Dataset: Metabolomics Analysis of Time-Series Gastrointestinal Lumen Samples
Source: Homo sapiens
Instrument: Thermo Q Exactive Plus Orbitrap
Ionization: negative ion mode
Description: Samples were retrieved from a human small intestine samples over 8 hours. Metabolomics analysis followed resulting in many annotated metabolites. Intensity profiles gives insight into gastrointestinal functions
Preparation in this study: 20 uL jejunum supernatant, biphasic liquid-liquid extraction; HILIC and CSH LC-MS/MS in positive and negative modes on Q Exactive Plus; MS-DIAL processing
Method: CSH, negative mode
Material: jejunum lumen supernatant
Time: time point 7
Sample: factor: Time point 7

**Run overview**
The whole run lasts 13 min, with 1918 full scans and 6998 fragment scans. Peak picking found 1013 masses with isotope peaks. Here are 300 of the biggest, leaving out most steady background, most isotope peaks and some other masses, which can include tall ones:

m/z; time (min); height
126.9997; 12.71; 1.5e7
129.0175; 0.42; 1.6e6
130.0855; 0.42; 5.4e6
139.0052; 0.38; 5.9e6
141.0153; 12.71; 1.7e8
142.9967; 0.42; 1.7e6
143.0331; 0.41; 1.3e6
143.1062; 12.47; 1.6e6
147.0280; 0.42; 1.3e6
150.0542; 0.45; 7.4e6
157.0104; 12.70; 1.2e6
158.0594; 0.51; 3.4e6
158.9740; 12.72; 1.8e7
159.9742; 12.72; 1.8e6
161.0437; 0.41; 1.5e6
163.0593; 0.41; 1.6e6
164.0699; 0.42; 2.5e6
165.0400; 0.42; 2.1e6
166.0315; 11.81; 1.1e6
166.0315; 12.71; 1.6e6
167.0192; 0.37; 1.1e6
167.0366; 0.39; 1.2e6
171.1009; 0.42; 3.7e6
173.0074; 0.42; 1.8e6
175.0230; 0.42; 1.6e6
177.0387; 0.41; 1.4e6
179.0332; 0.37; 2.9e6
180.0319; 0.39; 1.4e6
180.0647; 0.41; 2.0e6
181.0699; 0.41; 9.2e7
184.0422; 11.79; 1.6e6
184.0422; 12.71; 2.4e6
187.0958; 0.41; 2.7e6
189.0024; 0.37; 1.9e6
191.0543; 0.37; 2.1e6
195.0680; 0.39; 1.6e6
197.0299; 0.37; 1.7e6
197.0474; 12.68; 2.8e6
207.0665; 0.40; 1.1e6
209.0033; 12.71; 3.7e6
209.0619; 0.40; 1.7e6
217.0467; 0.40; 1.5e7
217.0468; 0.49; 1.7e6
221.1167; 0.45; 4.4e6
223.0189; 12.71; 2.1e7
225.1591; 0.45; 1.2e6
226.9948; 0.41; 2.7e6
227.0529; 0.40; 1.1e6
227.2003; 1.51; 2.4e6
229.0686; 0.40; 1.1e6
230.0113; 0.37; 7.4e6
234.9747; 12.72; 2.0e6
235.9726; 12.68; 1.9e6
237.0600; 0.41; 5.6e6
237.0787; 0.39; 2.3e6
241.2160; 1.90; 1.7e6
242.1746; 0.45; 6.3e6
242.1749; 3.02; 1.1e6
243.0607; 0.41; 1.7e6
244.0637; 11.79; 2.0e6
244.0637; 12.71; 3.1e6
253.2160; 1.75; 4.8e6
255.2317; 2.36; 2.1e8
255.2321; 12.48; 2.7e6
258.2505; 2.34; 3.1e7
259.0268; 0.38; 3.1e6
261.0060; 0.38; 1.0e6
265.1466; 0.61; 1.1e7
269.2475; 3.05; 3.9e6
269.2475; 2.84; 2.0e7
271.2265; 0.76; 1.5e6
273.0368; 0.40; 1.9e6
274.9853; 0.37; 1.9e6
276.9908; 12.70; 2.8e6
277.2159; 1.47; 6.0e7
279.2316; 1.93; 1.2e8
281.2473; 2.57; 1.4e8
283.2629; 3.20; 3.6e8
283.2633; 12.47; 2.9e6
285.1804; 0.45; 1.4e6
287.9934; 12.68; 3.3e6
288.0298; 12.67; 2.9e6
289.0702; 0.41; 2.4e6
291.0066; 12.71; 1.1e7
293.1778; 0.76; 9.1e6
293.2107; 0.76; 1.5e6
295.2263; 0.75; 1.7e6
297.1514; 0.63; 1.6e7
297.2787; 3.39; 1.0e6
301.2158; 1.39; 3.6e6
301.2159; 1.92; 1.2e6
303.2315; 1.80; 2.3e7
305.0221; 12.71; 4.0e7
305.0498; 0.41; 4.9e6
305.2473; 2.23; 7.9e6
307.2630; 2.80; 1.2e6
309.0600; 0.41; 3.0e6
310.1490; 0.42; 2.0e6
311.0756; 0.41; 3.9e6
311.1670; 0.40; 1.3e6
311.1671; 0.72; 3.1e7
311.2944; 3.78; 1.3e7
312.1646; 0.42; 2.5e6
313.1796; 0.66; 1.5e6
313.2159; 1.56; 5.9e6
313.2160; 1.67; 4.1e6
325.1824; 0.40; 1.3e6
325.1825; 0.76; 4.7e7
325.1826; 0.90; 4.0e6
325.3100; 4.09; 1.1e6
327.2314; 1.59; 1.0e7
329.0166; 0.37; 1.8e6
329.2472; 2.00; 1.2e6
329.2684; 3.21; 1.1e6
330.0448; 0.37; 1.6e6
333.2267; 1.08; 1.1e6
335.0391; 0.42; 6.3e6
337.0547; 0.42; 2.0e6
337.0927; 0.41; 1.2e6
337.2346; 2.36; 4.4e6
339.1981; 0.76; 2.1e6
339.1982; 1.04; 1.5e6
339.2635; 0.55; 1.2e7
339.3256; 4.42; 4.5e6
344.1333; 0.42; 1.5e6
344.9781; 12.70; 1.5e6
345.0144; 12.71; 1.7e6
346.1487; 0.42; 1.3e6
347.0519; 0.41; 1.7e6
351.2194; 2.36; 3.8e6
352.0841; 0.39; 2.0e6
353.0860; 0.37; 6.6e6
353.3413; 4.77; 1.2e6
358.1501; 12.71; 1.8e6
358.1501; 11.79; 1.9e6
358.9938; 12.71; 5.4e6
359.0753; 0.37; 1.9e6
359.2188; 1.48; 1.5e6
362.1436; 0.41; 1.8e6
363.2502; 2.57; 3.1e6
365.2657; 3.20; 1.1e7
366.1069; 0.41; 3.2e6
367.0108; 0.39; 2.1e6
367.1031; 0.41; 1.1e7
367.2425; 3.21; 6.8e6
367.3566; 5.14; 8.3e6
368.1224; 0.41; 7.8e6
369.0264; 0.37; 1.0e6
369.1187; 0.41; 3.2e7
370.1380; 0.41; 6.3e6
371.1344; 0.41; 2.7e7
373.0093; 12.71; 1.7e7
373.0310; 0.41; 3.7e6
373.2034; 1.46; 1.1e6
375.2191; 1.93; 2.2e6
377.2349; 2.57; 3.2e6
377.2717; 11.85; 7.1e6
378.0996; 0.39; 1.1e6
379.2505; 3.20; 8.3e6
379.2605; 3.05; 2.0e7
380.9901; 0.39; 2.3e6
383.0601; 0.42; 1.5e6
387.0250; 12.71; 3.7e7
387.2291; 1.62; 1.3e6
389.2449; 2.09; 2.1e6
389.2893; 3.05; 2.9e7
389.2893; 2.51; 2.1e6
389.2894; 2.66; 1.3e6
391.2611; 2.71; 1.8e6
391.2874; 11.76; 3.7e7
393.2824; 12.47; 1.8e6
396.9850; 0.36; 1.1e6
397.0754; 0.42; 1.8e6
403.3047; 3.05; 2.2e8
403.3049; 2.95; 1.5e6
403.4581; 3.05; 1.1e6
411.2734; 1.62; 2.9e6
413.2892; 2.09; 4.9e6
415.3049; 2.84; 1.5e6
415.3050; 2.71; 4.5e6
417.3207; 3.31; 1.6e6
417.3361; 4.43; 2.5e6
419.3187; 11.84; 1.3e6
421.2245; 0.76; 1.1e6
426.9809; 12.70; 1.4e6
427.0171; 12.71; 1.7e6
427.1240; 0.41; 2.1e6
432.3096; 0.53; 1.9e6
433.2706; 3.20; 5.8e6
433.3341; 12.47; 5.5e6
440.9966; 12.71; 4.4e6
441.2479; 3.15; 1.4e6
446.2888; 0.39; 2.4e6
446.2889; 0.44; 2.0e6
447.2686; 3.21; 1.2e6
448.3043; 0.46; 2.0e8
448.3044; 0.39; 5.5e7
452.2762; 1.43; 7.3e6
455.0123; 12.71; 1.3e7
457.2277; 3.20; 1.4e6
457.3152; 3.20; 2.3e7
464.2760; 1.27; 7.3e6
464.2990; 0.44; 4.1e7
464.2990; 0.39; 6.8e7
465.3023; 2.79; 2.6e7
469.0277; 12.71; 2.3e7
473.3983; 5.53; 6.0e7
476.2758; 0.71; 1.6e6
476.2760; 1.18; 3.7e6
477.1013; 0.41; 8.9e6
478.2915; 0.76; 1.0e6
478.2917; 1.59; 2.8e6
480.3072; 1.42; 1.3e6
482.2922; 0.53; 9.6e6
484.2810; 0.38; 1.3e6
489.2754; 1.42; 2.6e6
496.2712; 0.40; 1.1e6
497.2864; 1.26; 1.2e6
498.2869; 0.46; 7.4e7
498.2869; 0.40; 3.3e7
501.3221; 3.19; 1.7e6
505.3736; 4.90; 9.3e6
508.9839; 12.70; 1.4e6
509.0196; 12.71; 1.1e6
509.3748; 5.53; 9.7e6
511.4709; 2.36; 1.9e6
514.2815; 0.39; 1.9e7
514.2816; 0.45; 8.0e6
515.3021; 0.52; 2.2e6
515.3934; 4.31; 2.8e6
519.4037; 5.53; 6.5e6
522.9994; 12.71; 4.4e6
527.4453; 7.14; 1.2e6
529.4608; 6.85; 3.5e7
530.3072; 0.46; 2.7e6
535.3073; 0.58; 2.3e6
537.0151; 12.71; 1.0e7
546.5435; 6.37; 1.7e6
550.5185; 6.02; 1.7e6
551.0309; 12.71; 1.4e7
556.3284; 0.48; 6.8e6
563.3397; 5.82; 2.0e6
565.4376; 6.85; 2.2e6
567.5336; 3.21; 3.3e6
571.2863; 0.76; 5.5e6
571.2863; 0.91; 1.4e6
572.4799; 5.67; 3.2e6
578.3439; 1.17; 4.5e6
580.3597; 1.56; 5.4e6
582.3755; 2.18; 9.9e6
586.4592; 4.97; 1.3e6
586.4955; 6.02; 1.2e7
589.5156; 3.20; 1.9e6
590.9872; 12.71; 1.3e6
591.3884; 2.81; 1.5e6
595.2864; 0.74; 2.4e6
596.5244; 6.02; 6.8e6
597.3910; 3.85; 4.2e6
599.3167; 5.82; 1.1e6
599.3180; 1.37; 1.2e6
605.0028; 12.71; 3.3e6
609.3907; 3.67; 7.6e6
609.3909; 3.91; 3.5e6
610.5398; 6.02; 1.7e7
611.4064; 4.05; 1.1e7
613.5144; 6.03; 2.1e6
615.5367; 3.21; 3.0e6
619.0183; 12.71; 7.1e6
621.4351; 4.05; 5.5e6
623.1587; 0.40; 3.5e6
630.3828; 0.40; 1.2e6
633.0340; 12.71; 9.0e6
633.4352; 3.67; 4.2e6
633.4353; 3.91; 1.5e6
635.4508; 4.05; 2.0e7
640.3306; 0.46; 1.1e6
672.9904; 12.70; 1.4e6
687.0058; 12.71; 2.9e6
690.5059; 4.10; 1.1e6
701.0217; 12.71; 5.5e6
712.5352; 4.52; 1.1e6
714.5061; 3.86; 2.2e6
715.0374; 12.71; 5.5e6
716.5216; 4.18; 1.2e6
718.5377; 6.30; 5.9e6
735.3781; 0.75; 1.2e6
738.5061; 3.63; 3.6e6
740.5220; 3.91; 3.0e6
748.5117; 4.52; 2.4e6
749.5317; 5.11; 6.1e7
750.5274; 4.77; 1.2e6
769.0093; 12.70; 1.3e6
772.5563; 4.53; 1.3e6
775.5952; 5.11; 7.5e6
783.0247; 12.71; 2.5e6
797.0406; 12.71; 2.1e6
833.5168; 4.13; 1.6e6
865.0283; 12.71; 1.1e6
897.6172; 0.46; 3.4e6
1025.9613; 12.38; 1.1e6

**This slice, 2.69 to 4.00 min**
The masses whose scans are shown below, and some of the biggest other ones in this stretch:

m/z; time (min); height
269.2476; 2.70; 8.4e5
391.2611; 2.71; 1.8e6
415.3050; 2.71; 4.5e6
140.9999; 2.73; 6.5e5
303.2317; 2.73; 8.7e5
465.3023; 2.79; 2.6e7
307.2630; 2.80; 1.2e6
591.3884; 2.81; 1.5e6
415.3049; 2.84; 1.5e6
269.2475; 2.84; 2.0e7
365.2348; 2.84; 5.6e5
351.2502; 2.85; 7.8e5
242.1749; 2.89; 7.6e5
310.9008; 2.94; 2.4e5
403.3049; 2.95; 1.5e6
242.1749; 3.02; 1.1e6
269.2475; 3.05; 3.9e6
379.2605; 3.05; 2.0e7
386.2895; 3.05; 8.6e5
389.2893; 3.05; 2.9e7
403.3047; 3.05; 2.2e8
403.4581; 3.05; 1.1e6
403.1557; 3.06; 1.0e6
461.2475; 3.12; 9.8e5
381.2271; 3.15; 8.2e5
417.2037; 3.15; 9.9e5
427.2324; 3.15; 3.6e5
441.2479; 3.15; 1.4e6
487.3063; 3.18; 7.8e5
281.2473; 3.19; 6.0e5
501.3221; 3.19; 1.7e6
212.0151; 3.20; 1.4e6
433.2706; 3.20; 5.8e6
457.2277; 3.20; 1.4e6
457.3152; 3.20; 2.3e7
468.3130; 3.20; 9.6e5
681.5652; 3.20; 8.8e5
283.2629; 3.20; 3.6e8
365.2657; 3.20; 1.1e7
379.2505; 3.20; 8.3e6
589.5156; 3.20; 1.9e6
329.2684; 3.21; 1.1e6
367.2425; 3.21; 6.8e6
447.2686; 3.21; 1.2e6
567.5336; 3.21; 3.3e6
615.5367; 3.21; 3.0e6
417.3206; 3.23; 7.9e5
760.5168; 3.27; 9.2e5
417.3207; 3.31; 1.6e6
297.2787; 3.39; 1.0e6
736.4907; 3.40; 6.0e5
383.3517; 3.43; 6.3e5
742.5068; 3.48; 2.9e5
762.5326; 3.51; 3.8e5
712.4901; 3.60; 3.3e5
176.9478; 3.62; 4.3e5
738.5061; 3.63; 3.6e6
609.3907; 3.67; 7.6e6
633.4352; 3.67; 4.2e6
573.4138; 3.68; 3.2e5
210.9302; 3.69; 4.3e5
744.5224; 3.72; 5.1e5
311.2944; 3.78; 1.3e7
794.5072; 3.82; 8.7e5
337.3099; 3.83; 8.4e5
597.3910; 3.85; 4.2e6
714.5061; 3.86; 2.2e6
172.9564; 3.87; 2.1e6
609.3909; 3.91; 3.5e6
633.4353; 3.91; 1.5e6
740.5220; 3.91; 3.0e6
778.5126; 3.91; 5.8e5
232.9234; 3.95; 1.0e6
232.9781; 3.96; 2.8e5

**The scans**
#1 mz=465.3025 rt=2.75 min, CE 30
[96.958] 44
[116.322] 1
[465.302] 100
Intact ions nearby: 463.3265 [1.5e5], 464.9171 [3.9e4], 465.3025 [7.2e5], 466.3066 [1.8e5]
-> The ion is C27H45O4S-. This scan alone may not settle the call.

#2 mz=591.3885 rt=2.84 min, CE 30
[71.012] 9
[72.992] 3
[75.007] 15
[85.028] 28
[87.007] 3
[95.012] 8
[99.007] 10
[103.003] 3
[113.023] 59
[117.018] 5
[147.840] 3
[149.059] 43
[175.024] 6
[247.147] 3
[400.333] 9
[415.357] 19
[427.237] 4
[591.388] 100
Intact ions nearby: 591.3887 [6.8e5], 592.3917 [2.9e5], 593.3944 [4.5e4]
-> C34H55O8-; most likely C34H56O8 as [M-H]-. No structure assigned.
Peaks:
591.388 C34H55O8- (precursor)
415.357 C28H47O2-
400.333 C27H44O2-•
247.147 C19H19-
175.024 C6H7O6-
149.059 C9H9O2-
117.018 C4H5O4-
113.023 C5H5O3-
103.003 C3H3O4-
99.007 C4H3O3-
87.007 C3H3O3-
85.028 C4H5O2-
75.007 C2H3O3-
72.992 C2HO3-
Structure candidates for C34H56O8 [M-H]-, most likely first:
Cc1c(OC2OC(C(=O)O)C(O)C(O)C2O)cc2c(c1C)OC(C)(CCCC(C)CCCC(C)CCCC(C)C)CC2 (in silico) (15%)
not listed (85%)

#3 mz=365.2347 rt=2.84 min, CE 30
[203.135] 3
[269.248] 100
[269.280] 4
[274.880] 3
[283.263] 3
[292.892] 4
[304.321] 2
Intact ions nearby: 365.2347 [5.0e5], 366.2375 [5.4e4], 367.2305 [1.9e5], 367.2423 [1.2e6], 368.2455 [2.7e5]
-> Ranked ion formulas (unconfirmed): C18H37O5S- 0.59. Top candidate: [M-H]- of C18H38O5S.

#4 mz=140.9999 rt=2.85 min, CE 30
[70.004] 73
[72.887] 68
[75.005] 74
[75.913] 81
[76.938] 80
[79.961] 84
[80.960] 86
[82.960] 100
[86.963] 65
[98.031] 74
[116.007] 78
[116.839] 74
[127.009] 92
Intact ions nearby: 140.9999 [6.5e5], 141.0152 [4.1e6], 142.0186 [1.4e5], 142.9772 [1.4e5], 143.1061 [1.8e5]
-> Reads as inorganic or metal-containing ion. The spectrum may be mixed.

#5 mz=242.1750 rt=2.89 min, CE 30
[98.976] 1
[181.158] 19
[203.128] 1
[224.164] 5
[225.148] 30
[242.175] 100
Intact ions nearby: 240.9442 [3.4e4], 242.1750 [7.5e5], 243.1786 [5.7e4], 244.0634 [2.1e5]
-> C13H24NO3-; most likely C13H25NO3 as [M-H]-. No structure assigned. Likely class: Fatty Acyls.
Peaks:
242.175 C13H24NO3- (precursor)
225.148 C13H21O3- loss of NH3
224.164 C13H22NO2- loss of H2O
181.158 C12H21O- loss of CH3NO2
Structure candidates for C13H25NO3 [M-H]-, most likely first:
13-amino-13-oxotridecanoic acid, NC(=O)CCCCCCCCCCCC(=O)O (in silico) (17%)
not listed (83%)

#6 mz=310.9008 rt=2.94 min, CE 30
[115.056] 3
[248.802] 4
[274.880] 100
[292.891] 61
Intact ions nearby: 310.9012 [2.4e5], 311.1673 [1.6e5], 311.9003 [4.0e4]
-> Reads as inorganic or metal-containing ion.

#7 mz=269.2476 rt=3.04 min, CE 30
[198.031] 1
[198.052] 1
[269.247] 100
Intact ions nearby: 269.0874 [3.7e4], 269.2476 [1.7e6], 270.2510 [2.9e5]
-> The ion is C17H33O2-. This scan alone may not settle the call.

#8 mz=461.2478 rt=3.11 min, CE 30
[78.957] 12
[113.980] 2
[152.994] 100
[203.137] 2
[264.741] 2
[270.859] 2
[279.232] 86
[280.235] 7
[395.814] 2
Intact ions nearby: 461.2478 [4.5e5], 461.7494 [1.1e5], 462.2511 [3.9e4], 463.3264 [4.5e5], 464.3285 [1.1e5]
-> Reads as multiply charged ion. Another ion of the same compound would help confirm this.

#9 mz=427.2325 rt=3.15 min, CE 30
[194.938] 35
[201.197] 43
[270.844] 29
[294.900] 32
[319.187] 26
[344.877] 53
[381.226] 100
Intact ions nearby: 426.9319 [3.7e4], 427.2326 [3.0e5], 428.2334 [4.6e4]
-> Best ion formula, uncertain: C22H35O8-. Some main peaks are unassigned, so the spectrum may be mixed.

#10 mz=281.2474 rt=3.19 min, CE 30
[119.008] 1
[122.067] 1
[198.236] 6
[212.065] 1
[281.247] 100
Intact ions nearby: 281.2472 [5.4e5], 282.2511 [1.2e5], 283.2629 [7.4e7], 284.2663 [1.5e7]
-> Best ion formula, uncertain: C18H33O2-.

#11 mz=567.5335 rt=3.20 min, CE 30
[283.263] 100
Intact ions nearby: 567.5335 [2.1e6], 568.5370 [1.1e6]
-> The ion is C36H71O4-. This scan alone may not settle the call.
Peaks:
283.263 C18H35O2-

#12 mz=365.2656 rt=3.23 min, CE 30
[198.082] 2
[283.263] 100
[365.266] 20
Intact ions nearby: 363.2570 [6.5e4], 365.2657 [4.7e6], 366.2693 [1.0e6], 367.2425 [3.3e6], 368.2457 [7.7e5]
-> Best ion formula, uncertain: C20H38NaO4-. Another ion of the same compound would help confirm this.
Peaks:
365.266 C20H38NaO4- (precursor)
283.263 C18H35O2- loss of C2H3NaO2

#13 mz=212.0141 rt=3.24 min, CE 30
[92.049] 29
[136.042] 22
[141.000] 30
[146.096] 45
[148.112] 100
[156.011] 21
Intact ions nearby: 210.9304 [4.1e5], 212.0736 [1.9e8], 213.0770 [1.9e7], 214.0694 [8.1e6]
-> No annotation. The spectrum may be mixed.

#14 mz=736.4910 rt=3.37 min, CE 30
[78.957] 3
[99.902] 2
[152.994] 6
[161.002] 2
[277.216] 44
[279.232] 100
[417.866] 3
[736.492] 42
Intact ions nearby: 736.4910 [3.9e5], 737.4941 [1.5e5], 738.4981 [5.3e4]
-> C41H71NO8P-; most likely C41H72NO8P as [M-H]-. No structure assigned.
Peaks:
736.492 C41H71NO8P- (precursor)
279.232 C18H31O2-
277.216 C18H29O2-
152.994 C3H6O5P-

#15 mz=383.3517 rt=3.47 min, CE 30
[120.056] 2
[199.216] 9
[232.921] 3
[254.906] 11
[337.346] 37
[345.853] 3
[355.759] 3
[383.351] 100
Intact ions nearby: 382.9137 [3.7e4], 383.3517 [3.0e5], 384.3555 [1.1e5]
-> The ion is C24H47O3-.
Peaks:
383.351 C24H47O3- (precursor)
337.346 C23H45O- loss of CH2O2

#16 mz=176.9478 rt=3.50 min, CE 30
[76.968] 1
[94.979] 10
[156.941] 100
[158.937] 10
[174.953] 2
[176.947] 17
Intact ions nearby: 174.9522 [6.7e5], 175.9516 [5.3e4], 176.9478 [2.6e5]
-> Neutral losses: H2O to 158.937, HF to 156.941.

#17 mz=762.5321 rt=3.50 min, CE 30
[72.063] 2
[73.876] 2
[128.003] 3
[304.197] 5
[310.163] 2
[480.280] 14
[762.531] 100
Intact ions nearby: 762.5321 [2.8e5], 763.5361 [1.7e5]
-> Best ion formula, uncertain: C44H76NO7S-. This scan alone may not settle the call.

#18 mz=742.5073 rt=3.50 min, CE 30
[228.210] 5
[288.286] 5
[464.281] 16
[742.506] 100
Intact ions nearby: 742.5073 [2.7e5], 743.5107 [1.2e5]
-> Best ion formula, uncertain: C44H74NO4P2-. Another ion of the same compound would help confirm this.

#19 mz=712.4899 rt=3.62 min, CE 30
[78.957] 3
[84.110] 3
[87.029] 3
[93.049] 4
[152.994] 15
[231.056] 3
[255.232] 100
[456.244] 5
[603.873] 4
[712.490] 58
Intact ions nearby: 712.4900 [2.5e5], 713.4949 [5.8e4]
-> C39H71NO8P-; most likely C39H72NO8P as [M-H]-. No structure assigned. Likely class: Glycerophospholipids.
Peaks:
712.490 C39H71NO8P- (precursor)
255.232 C16H31O2-
152.994 C3H6O5P-
Structure candidates for C39H72NO8P [M-H]-, most likely first:
CCC=CCC=CCC=CCCCCCCCC(=O)NCCOP(=O)(O)OCC(O)COC(=O)CCCCCCCCCCCCCCC (46%)
not listed (54%)

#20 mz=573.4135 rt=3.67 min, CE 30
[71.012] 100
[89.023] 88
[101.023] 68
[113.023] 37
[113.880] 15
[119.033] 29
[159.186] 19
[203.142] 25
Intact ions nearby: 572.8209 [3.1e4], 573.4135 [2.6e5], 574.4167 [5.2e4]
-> Best ion formula, uncertain: C35H57O6-. Another ion of the same compound would help confirm this. Some main peaks are unassigned, so the spectrum may be mixed.

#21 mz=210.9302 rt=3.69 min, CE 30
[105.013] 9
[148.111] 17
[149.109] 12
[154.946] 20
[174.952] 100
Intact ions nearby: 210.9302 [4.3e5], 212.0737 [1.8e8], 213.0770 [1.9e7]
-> Reads as inorganic or metal-containing ion.

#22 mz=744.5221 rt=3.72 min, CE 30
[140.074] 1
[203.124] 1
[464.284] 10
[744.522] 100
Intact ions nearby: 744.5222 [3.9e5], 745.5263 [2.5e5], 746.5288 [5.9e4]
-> Best ion formula, uncertain: C44H74NO6S-. Another ion of the same compound would help confirm this.
Peaks:
744.522 C44H74NO6S- (precursor)
464.284 C26H42NO4S-

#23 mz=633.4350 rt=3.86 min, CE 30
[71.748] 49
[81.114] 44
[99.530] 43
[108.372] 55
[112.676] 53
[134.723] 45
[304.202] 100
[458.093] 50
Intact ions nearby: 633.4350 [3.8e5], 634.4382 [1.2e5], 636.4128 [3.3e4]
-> Best ion formula, uncertain: C37H61O8-. Some main peaks are unassigned, so the spectrum may be mixed.

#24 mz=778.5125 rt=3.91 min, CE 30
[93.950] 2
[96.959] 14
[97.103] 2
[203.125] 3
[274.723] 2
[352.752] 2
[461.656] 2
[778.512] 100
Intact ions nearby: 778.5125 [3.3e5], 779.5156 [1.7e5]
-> C40H76NO11S-; most likely C40H77NO11S as [M-H]-. No structure assigned.
Peaks:
778.512 C40H76NO11S- (precursor)
96.959 HO4S-

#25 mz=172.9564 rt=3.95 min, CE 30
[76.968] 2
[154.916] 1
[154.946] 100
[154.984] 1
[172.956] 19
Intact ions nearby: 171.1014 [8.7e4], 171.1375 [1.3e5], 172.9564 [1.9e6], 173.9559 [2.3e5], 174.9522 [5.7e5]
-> Best ion formula, uncertain: C7H3Cl2O-. May be an in-source fragment.

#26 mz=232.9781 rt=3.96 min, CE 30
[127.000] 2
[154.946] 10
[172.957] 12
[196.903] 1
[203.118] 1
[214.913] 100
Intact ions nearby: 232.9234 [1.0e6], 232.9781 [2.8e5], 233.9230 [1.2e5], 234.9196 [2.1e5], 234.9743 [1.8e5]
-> Reads as inorganic or metal-containing ion. The spectrum may be mixed.

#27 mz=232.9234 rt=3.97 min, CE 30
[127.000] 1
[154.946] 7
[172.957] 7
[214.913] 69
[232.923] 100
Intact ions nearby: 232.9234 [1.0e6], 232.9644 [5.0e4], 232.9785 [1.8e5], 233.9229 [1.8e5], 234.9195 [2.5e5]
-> Reads as inorganic or metal-containing ion.

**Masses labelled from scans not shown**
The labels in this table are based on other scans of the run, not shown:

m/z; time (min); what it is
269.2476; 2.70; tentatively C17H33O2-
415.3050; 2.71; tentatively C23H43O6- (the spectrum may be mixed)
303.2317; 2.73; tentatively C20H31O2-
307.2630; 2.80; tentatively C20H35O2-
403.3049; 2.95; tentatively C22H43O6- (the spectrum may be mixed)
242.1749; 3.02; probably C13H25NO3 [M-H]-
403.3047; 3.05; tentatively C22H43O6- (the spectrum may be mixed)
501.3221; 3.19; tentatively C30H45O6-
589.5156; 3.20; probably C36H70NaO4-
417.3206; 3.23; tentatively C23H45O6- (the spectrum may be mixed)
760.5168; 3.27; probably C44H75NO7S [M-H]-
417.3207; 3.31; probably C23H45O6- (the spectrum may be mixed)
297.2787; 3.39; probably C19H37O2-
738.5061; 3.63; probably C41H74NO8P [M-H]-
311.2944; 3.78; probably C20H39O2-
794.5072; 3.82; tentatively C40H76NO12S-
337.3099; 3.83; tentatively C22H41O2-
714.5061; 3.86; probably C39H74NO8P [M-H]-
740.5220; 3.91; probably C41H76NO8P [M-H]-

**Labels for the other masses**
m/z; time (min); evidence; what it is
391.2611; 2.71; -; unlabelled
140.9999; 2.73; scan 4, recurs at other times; probably an inorganic or metal-containing ion (perhaps background, or a peak's tail)
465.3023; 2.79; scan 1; probably C27H45O4S-
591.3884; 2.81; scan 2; probably C34H56O8 [M-H]-
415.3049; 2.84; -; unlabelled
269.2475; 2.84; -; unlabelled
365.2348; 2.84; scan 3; unlabelled
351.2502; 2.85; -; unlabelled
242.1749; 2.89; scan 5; probably C13H25NO3 [M-H]-
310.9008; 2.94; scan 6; probably an inorganic or metal-containing ion
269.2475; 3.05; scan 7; probably C17H33O2-
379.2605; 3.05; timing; probably [M+Cl]- of the molecule that gives 403.3047 (tentatively C20H40O4)
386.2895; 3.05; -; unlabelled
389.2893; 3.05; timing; probably [M+HCOO]- of the molecule that gives 403.3047 (tentatively C20H40O4)
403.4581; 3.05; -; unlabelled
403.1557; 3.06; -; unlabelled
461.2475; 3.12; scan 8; probably a multiply charged ion
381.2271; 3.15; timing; probably [M-H]- of the molecule that gives 427.2324 (tentatively C21H34O6)
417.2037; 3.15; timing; probably [M+Cl]- of the molecule that gives 427.2324 (tentatively C21H34O6)
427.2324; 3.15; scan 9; tentatively C22H35O8- (the spectrum may be mixed), which with 381.2271, 441.2479 and 417.2037 fits [M+HCOO]- of C21H34O6
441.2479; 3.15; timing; probably [M+CH3COO]- of the molecule that gives 427.2324 (tentatively C21H34O6)
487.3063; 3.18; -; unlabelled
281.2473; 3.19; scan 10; tentatively C18H33O2-
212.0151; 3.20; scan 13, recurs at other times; unlabelled (perhaps background, or a peak's tail)
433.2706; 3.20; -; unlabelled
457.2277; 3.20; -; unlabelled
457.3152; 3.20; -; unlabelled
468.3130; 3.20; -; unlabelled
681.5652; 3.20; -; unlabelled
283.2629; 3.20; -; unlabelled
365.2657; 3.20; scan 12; tentatively C20H38NaO4-
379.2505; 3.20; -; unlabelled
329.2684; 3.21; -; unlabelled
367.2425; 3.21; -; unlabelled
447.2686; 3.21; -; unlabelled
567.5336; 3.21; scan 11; probably C36H71O4-
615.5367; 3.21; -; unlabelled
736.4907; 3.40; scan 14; probably C41H72NO8P [M-H]-
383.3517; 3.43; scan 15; C24H47O3-
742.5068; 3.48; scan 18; tentatively C44H74NO4P2-
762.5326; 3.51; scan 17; tentatively C44H76NO7S-
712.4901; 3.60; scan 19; probably C39H72NO8P [M-H]-
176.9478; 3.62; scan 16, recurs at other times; unlabelled (perhaps background, or a peak's tail)
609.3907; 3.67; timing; probably [M+Cl]- of the molecule that gives 573.4138 (tentatively C35H58O6)
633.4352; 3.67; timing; probably [M+CH3COO]- of the molecule that gives 573.4138 (tentatively C35H58O6)
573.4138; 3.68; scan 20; tentatively C35H57O6- (the spectrum may be mixed), which with 633.4352 and 609.3907 fits [M-H]- of C35H58O6
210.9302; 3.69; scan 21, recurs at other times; probably an inorganic or metal-containing ion (perhaps background, or a peak's tail)
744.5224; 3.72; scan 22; tentatively C44H74NO6S-
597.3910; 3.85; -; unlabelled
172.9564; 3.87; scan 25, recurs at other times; tentatively C7H3Cl2O- (perhaps background, or a peak's tail)
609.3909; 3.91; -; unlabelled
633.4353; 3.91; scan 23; tentatively C37H61O8- (the spectrum may be mixed)
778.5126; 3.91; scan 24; probably C40H77NO11S [M-H]-
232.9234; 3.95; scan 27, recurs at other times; probably an inorganic or metal-containing ion (perhaps background, or a peak's tail)
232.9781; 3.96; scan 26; probably an inorganic or metal-containing ion

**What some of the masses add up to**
- At 3.05 min, 3 masses probably come from one molecule, C20H40O4: 403.3047 [M+CH3COO]-, 389.2893 [M+HCOO]- and 379.2605 [M+Cl]-.
- At 3.15 min, 4 masses probably come from one molecule, C21H34O6: 427.2324 [M+HCOO]-, 381.2271 [M-H]-, 441.2479 [M+CH3COO]- and 417.2037 [M+Cl]-.
- At 3.68 min, 3 masses probably come from one molecule, C35H58O6: 573.4138 [M-H]-, 633.4352 [M+CH3COO]- and 609.3907 [M+Cl]-.